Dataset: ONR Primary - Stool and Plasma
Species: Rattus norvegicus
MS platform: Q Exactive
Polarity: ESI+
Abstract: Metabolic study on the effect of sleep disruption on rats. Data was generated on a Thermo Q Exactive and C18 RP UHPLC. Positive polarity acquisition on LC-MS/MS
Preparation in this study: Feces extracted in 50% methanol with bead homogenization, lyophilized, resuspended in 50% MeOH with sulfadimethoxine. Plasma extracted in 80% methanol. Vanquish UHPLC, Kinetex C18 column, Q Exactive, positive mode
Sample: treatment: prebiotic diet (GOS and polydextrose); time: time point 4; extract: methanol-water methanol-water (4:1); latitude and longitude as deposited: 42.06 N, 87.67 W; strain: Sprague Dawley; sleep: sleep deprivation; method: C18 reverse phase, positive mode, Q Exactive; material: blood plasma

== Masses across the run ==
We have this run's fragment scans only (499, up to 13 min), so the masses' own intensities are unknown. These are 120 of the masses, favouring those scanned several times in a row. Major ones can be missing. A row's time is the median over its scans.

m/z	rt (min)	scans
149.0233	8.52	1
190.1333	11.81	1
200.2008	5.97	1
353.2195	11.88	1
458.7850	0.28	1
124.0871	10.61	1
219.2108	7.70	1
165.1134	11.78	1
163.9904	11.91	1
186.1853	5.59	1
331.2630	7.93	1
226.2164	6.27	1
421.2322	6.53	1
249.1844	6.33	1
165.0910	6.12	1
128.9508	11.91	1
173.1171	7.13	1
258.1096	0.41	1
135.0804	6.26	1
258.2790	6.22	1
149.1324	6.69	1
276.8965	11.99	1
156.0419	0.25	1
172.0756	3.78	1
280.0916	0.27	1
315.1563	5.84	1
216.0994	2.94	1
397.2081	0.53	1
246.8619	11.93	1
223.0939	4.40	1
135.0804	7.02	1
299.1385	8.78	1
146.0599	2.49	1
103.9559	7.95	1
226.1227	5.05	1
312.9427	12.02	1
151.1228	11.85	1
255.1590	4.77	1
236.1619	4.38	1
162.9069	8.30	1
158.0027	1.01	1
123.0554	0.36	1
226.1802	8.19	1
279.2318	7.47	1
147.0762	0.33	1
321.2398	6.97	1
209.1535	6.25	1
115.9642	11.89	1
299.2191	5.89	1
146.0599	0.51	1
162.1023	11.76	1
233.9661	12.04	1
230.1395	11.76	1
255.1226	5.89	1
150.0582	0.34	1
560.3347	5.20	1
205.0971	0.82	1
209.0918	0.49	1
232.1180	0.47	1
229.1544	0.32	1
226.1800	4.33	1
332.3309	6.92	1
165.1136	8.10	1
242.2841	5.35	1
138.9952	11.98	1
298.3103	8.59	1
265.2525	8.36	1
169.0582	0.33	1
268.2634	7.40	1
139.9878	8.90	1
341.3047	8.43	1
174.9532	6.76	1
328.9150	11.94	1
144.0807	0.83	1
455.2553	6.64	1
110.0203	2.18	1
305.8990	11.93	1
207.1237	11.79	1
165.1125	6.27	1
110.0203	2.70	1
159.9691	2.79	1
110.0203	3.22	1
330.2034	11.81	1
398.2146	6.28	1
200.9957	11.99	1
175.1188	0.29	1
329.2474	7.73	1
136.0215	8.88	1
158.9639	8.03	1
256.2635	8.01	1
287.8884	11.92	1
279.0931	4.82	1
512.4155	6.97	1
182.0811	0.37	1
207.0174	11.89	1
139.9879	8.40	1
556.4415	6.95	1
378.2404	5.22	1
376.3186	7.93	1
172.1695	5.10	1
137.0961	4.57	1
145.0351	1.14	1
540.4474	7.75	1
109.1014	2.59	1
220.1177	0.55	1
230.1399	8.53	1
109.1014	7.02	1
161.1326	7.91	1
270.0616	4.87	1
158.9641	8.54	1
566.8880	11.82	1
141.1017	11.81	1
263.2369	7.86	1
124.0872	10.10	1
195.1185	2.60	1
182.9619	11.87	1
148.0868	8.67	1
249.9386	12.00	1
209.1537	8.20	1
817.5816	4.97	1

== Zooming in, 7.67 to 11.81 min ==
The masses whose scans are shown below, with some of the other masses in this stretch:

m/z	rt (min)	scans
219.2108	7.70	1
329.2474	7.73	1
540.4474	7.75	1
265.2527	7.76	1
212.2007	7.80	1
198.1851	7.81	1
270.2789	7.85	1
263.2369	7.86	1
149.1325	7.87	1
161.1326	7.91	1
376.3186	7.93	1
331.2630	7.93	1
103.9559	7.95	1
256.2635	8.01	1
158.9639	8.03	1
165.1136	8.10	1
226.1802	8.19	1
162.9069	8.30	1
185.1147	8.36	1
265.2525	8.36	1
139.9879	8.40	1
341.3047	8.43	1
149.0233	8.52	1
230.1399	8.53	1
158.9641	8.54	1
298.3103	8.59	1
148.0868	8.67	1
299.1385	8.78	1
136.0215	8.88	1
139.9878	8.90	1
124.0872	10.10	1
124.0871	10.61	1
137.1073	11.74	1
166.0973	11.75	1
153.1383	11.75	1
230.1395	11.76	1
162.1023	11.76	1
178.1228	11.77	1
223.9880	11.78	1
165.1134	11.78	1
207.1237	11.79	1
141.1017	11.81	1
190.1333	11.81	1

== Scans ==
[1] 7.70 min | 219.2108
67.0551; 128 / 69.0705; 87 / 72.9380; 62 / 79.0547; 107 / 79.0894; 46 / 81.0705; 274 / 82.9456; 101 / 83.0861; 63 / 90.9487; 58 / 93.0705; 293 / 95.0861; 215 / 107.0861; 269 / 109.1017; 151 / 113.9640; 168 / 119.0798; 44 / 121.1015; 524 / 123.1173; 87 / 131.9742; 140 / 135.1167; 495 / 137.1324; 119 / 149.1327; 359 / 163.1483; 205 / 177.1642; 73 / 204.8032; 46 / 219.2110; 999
Composition C16H27+; not identified further.
Assigned peaks: m/z 67.0551 C5H7+ | m/z 69.0705 C5H9+ | m/z 79.0547 C6H7+ | m/z 81.0705 C6H9+ | m/z 83.0861 C6H11+ | m/z 93.0705 C7H9+ | m/z 95.0861 C7H11+ | m/z 107.0861 C8H11+ | m/z 109.1017 C8H13+ | m/z 121.1015 C9H13+ | m/z 123.1173 C9H15+ | m/z 135.1167 C10H15+ | m/z 137.1324 C10H17+ | m/z 149.1327 C11H17+ | m/z 163.1483 C12H19+ | m/z 177.1642 C13H21+ | m/z 219.2110 C16H27+ precursor

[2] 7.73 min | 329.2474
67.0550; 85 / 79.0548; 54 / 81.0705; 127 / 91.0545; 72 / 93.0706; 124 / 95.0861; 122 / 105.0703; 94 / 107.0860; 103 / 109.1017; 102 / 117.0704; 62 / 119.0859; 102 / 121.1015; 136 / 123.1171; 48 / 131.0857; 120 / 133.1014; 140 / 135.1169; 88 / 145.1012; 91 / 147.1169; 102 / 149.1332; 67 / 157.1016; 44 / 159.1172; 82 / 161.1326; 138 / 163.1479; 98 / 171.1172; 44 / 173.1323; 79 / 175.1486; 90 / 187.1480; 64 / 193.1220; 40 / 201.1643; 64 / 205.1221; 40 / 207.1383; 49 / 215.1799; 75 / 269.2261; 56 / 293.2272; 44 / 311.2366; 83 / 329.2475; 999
Composition C22H33O2+; not identified further.
Assigned peaks: m/z 67.0550 C5H7+ | m/z 79.0548 C6H7+ | m/z 81.0705 C6H9+ | m/z 91.0545 C7H7+ | m/z 93.0706 C7H9+ | m/z 95.0861 C7H11+ | m/z 105.0703 C8H9+ | m/z 107.0860 C8H11+ | m/z 109.1017 C8H13+ | m/z 117.0704 C9H9+ | m/z 119.0859 C9H11+ | m/z 121.1015 C9H13+ | m/z 123.1171 C9H15+ | m/z 131.0857 C10H11+ | m/z 133.1014 C10H13+ | m/z 135.1169 C10H15+ | m/z 145.1012 C11H13+ | m/z 147.1169 C11H15+ | m/z 149.1332 C11H17+ | m/z 157.1016 C12H13+ | m/z 159.1172 C12H15+ | m/z 161.1326 C12H17+ | m/z 163.1479 C12H19+ | m/z 171.1172 C13H15+ | m/z 173.1323 C13H17+ | m/z 175.1486 C13H19+ | m/z 187.1480 C14H19+ | m/z 193.1220 C12H17O2+ | m/z 201.1643 C15H21+ | m/z 205.1221 C13H17O2+ | m/z 207.1383 C13H19O2+ | m/z 215.1799 C16H23+ | m/z 269.2261 C20H29+ | m/z 293.2272 C22H29+ | m/z 329.2475 C22H33O2+ precursor

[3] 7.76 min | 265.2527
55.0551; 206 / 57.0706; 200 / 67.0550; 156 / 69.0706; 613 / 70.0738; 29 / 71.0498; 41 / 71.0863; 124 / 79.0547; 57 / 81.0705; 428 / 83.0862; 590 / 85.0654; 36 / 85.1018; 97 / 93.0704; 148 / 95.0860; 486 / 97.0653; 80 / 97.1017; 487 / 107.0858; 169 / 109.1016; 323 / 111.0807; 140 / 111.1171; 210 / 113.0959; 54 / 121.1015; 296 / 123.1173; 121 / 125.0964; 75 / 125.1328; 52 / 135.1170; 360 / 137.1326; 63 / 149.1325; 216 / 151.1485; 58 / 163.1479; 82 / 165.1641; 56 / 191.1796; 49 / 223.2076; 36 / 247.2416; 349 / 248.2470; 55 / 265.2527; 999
C18H33O+; most likely C18H34O2 as [M+H-H2O]+. No structure assigned.
Assigned peaks: m/z 55.0551 C4H7+ | m/z 57.0706 C4H9+ | m/z 67.0550 C5H7+ | m/z 69.0706 C5H9+ | m/z 71.0498 C4H7O+ | m/z 71.0863 C5H11+ | m/z 79.0547 C6H7+ | m/z 81.0705 C6H9+ | m/z 83.0862 C6H11+ | m/z 85.0654 C5H9O+ | m/z 85.1018 C6H13+ | m/z 93.0704 C7H9+ | m/z 95.0860 C7H11+ | m/z 97.0653 C6H9O+ | m/z 97.1017 C7H13+ | m/z 107.0858 C8H11+ | m/z 109.1016 C8H13+ | m/z 111.0807 C7H11O+ | m/z 111.1171 C8H15+ | m/z 113.0959 C7H13O+ | m/z 121.1015 C9H13+ | m/z 123.1173 C9H15+ | m/z 125.0964 C8H13O+ | m/z 125.1328 C9H17+ | m/z 135.1170 C10H15+ | m/z 137.1326 C10H17+ | m/z 149.1325 C11H17+ | m/z 151.1485 C11H19+ | m/z 163.1479 C12H19+ | m/z 165.1641 C12H21+ | m/z 191.1796 C14H23+ | m/z 247.2416 C18H31+ | m/z 265.2527 C18H33O+ precursor

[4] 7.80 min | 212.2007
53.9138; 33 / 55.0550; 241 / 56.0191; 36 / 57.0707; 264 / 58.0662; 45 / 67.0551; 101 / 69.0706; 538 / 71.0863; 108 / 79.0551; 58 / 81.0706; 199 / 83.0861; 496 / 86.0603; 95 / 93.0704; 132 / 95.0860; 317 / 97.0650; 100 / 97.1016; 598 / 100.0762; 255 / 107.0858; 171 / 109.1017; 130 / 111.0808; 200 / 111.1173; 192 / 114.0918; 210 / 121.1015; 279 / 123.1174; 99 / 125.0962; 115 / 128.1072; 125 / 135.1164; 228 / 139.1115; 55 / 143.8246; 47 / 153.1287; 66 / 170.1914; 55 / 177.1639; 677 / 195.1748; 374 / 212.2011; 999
Composition C13H26NO+; not identified further.
Assigned peaks: m/z 55.0550 C4H7+ | m/z 57.0707 C4H9+ | m/z 58.0662 C3H8N+ | m/z 67.0551 C5H7+ | m/z 69.0706 C5H9+ | m/z 71.0863 C5H11+ | m/z 79.0551 C6H7+ | m/z 81.0706 C6H9+ | m/z 83.0861 C6H11+ | m/z 86.0603 C4H8NO+ | m/z 93.0704 C7H9+ | m/z 95.0860 C7H11+ | m/z 97.0650 C6H9O+ | m/z 97.1016 C7H13+ | m/z 100.0762 C5H10NO+ | m/z 107.0858 C8H11+ | m/z 109.1017 C8H13+ | m/z 111.0808 C7H11O+ | m/z 111.1173 C8H15+ | m/z 114.0918 C6H12NO+ | m/z 123.1174 C9H15+ | m/z 125.0962 C8H13O+ | m/z 128.1072 C7H14NO+ | m/z 135.1164 C10H15+ | m/z 139.1115 C9H15O+ | m/z 153.1287 C10H17O+ | m/z 170.1914 C11H24N+ | m/z 177.1639 C13H21+ | m/z 195.1748 C13H23O+ | m/z 212.2011 C13H26NO+ precursor

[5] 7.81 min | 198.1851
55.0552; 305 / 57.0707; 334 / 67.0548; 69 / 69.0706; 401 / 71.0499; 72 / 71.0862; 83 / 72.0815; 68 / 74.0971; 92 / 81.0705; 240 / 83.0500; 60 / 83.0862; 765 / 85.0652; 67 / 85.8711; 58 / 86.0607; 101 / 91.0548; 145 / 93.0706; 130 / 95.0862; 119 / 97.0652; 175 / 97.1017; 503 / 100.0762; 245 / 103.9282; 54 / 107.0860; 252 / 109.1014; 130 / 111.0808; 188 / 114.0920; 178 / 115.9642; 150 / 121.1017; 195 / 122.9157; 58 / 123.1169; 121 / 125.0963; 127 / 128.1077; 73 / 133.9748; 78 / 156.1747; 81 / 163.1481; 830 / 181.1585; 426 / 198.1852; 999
Composition C12H24NO+; not identified further.
Assigned peaks: m/z 55.0552 C4H7+ | m/z 57.0707 C4H9+ | m/z 67.0548 C5H7+ | m/z 69.0706 C5H9+ | m/z 71.0499 C4H7O+ | m/z 71.0862 C5H11+ | m/z 72.0815 C4H10N+ | m/z 74.0971 C4H12N+ | m/z 81.0705 C6H9+ | m/z 83.0500 C5H7O+ | m/z 83.0862 C6H11+ | m/z 85.0652 C5H9O+ | m/z 86.0607 C4H8NO+ | m/z 91.0548 C7H7+ | m/z 93.0706 C7H9+ | m/z 95.0862 C7H11+ | m/z 97.0652 C6H9O+ | m/z 97.1017 C7H13+ | m/z 100.0762 C5H10NO+ | m/z 107.0860 C8H11+ | m/z 109.1014 C8H13+ | m/z 111.0808 C7H11O+ | m/z 114.0920 C6H12NO+ | m/z 121.1017 C9H13+ | m/z 123.1169 C9H15+ | m/z 125.0963 C8H13O+ | m/z 128.1077 C7H14NO+ | m/z 156.1747 C10H22N+ | m/z 163.1481 C12H19+ | m/z 181.1585 C12H21O+ | m/z 198.1852 C12H24NO+ precursor

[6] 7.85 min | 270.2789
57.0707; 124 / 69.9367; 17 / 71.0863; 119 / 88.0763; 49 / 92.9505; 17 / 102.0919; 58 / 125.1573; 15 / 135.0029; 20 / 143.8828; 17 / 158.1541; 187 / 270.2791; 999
C17H36NO+; most likely C17H35NO as [M+H]+. No structure assigned.
Assigned peaks: m/z 57.0707 C4H9+ | m/z 71.0863 C5H11+ | m/z 88.0763 C4H10NO+ | m/z 102.0919 C5H12NO+ | m/z 158.1541 C9H20NO+ | m/z 270.2791 C17H36NO+ precursor
Chance of each structure for C17H35NO [M+H]+: N,N-bis(2-ethylhexyl)formamide, CCCCC(CC)CN(C=O)CC(CC)CCCC, p=0.28 | N,N-dioctylformamide, CCCCCCCCN(C=O)CCCCCCCC, p=0.06 | N-octylnonanamide, CCCCCCCCNC(=O)CCCCCCCC, p=0.04 | none of these, p=0.62

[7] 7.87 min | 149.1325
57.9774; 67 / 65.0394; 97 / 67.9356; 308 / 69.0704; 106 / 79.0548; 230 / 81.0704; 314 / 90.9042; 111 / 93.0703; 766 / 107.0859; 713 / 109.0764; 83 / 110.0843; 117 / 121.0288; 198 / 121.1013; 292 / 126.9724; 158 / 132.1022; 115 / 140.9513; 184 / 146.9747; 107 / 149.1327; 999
Composition C11H17+; not identified further.
Assigned peaks: m/z 65.0394 C5H5+ | m/z 69.0704 C5H9+ | m/z 79.0548 C6H7+ | m/z 81.0704 C6H9+ | m/z 93.0703 C7H9+ | m/z 107.0859 C8H11+ | m/z 121.1013 C9H13+ | m/z 149.1327 C11H17+ precursor

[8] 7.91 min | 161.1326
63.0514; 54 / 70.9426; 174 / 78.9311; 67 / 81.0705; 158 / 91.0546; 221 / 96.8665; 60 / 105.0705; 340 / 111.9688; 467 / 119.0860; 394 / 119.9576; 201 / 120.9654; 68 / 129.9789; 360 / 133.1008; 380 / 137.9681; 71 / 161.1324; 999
Composition C12H17+; not identified further. A better scan would help confirm this.

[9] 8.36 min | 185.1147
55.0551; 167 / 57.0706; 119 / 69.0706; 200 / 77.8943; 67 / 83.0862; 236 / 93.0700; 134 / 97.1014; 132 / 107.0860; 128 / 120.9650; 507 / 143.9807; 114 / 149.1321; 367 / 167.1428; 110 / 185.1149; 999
No formula scored well. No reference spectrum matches.

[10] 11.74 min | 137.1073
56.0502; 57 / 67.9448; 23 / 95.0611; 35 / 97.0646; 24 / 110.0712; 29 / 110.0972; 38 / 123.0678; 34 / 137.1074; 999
C8H13N2+; most likely C8H12N2 as [M+H]+. No structure assigned. A better scan would help confirm this.
Assigned peaks: m/z 56.0502 C3H6N+ | m/z 95.0611 C5H7N2+ | m/z 110.0972 C7H12N+ | m/z 137.1074 C8H13N2+ precursor
Chance of each structure for C8H12N2 [M+H]+: 5-ethenyl-4-[(Z)-prop-1-enyl]-4,5-dihydro-1H-imidazole, C=CC1NC=NC1C=CC, p=0.07 | 4-methyl-4-azaspiro[2.4]heptane-5-carbonitrile, CN1C(C#N)CCC12CC2, p=0.05 | 2,3-diisocyanohexane, [C-]#[N+]C(C)C(CCC)[N+]#[C-], p=0.05 | none of these, p=0.83

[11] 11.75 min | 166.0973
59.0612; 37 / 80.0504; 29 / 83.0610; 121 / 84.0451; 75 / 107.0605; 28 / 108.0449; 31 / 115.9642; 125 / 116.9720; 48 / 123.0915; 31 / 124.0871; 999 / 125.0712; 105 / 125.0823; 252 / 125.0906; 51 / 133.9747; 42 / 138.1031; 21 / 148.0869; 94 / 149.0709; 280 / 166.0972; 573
C8H12N3O+; most likely C8H11N3O as [M+H]+. No structure assigned.
Assigned peaks: m/z 83.0610 C4H7N2+ | m/z 84.0451 C4H6NO+ | m/z 124.0871 C6H10N3+ | m/z 125.0712 C6H9N2O+ | m/z 148.0869 C8H10N3+ | m/z 149.0709 C8H9N2O+ | m/z 166.0972 C8H12N3O+ precursor
Chance of each structure for C8H11N3O [M+H]+: N-(2,5-dimethylpyrimidin-4-yl)acetamide, CC(=O)Nc1nc(C)ncc1C (in silico), p=0.09 | CC(=O)Nc1cnc(C)nc1C (in silico), p=0.04 | CC(=O)Nc1nc(C)cnc1C (in silico), p=0.04 | none of these, p=0.83

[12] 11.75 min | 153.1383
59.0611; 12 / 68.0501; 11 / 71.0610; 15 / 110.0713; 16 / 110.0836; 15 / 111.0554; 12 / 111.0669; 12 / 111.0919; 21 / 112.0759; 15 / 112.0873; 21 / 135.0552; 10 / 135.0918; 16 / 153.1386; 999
Composition C9H17N2+; not identified further. A better scan would help confirm this.

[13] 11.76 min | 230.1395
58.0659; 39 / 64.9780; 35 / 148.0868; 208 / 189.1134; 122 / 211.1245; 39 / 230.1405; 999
Composition C12H16N5+; not identified further. A better scan would help confirm this.
Assigned peaks: m/z 58.0659 C3H8N+ | m/z 148.0868 C8H10N3+ | m/z 189.1134 C10H13N4+ | m/z 230.1405 C12H16N5+ precursor

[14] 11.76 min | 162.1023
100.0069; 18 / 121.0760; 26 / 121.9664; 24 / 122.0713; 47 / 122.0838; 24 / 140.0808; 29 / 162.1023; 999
Composition C9H12N3+; not identified further. A better scan would help confirm this.
Assigned peaks: m/z 121.0760 C7H9N2+ | m/z 122.0713 C6H8N3+ | m/z 122.0838 C7H10N2+• | m/z 162.1023 C9H12N3+ precursor

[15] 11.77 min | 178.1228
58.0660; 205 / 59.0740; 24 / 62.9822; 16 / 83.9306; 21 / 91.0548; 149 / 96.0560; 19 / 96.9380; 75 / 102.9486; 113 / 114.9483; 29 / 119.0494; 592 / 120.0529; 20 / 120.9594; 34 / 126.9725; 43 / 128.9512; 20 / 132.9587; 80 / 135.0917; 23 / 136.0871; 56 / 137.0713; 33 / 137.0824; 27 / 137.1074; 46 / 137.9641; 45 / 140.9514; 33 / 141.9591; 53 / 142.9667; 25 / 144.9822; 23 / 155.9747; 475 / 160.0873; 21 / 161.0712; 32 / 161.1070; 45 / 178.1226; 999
C11H16NO+; most likely C11H16NO as [M]+. No structure assigned.
Assigned peaks: m/z 58.0660 C3H8N+ | m/z 91.0548 C7H7+ | m/z 119.0494 C8H7O+ | m/z 178.1226 C11H16NO+ precursor
Chance of each structure for C11H16NO [M]+: trimethyl(phenacyl)azanium, C[N+](C)(C)CC(=O)c1ccccc1, p=0.15 | (2-formylphenyl)methyl-trimethylazanium, C[N+](C)(C)Cc1ccccc1C=O, p=0.13 | (4-formylphenyl)methyl-trimethylazanium, C[N+](C)(C)Cc1ccc(C=O)cc1, p=0.04 | none of these, p=0.68

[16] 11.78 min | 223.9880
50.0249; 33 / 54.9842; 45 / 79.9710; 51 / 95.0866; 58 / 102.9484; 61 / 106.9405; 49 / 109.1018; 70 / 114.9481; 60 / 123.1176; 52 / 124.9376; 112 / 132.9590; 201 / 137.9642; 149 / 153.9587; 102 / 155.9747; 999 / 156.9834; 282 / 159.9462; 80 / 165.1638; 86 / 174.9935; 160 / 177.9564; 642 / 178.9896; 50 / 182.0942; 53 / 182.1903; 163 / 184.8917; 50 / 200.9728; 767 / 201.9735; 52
Likely inorganic or metal-containing ion.

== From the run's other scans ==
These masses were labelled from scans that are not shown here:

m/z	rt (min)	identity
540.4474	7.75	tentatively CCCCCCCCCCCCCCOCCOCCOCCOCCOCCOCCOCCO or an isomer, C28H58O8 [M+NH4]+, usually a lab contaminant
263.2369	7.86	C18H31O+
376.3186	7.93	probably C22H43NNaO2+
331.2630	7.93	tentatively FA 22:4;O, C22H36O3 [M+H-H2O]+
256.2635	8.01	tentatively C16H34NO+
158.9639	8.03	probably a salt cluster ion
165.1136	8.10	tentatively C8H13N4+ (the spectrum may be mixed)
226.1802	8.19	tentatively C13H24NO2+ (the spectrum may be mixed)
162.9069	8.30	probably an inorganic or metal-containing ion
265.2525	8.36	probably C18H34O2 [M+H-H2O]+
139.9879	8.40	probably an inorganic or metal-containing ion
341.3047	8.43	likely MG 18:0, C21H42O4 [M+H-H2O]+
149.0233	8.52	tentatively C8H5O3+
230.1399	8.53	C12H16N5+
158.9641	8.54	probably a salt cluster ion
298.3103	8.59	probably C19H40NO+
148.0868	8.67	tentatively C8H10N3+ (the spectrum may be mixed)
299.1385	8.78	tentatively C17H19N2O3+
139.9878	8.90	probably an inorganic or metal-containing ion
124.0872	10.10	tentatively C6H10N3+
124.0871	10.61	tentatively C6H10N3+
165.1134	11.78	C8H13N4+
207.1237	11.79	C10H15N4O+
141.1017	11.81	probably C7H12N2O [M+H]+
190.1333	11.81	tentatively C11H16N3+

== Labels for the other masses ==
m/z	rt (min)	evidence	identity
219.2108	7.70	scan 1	C16H27+
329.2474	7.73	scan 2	C22H33O2+
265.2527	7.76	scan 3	probably C18H34O2 [M+H-H2O]+
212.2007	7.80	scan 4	C13H26NO+
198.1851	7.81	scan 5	C12H24NO+
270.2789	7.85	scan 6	probably C17H35NO [M+H]+
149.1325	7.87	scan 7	C11H17+
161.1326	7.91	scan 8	probably C12H17+
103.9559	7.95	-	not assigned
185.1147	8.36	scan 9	not assigned
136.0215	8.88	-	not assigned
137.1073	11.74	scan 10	probably C8H12N2 [M+H]+
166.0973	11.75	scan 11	probably C8H11N3O [M+H]+
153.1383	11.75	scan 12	probably C9H17N2+
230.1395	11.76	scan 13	probably C12H16N5+
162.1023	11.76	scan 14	probably C9H12N3+
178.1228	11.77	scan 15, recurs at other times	probably C11H16NO [M]+ (perhaps background, or a peak's tail)
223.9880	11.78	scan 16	probably an inorganic or metal-containing ion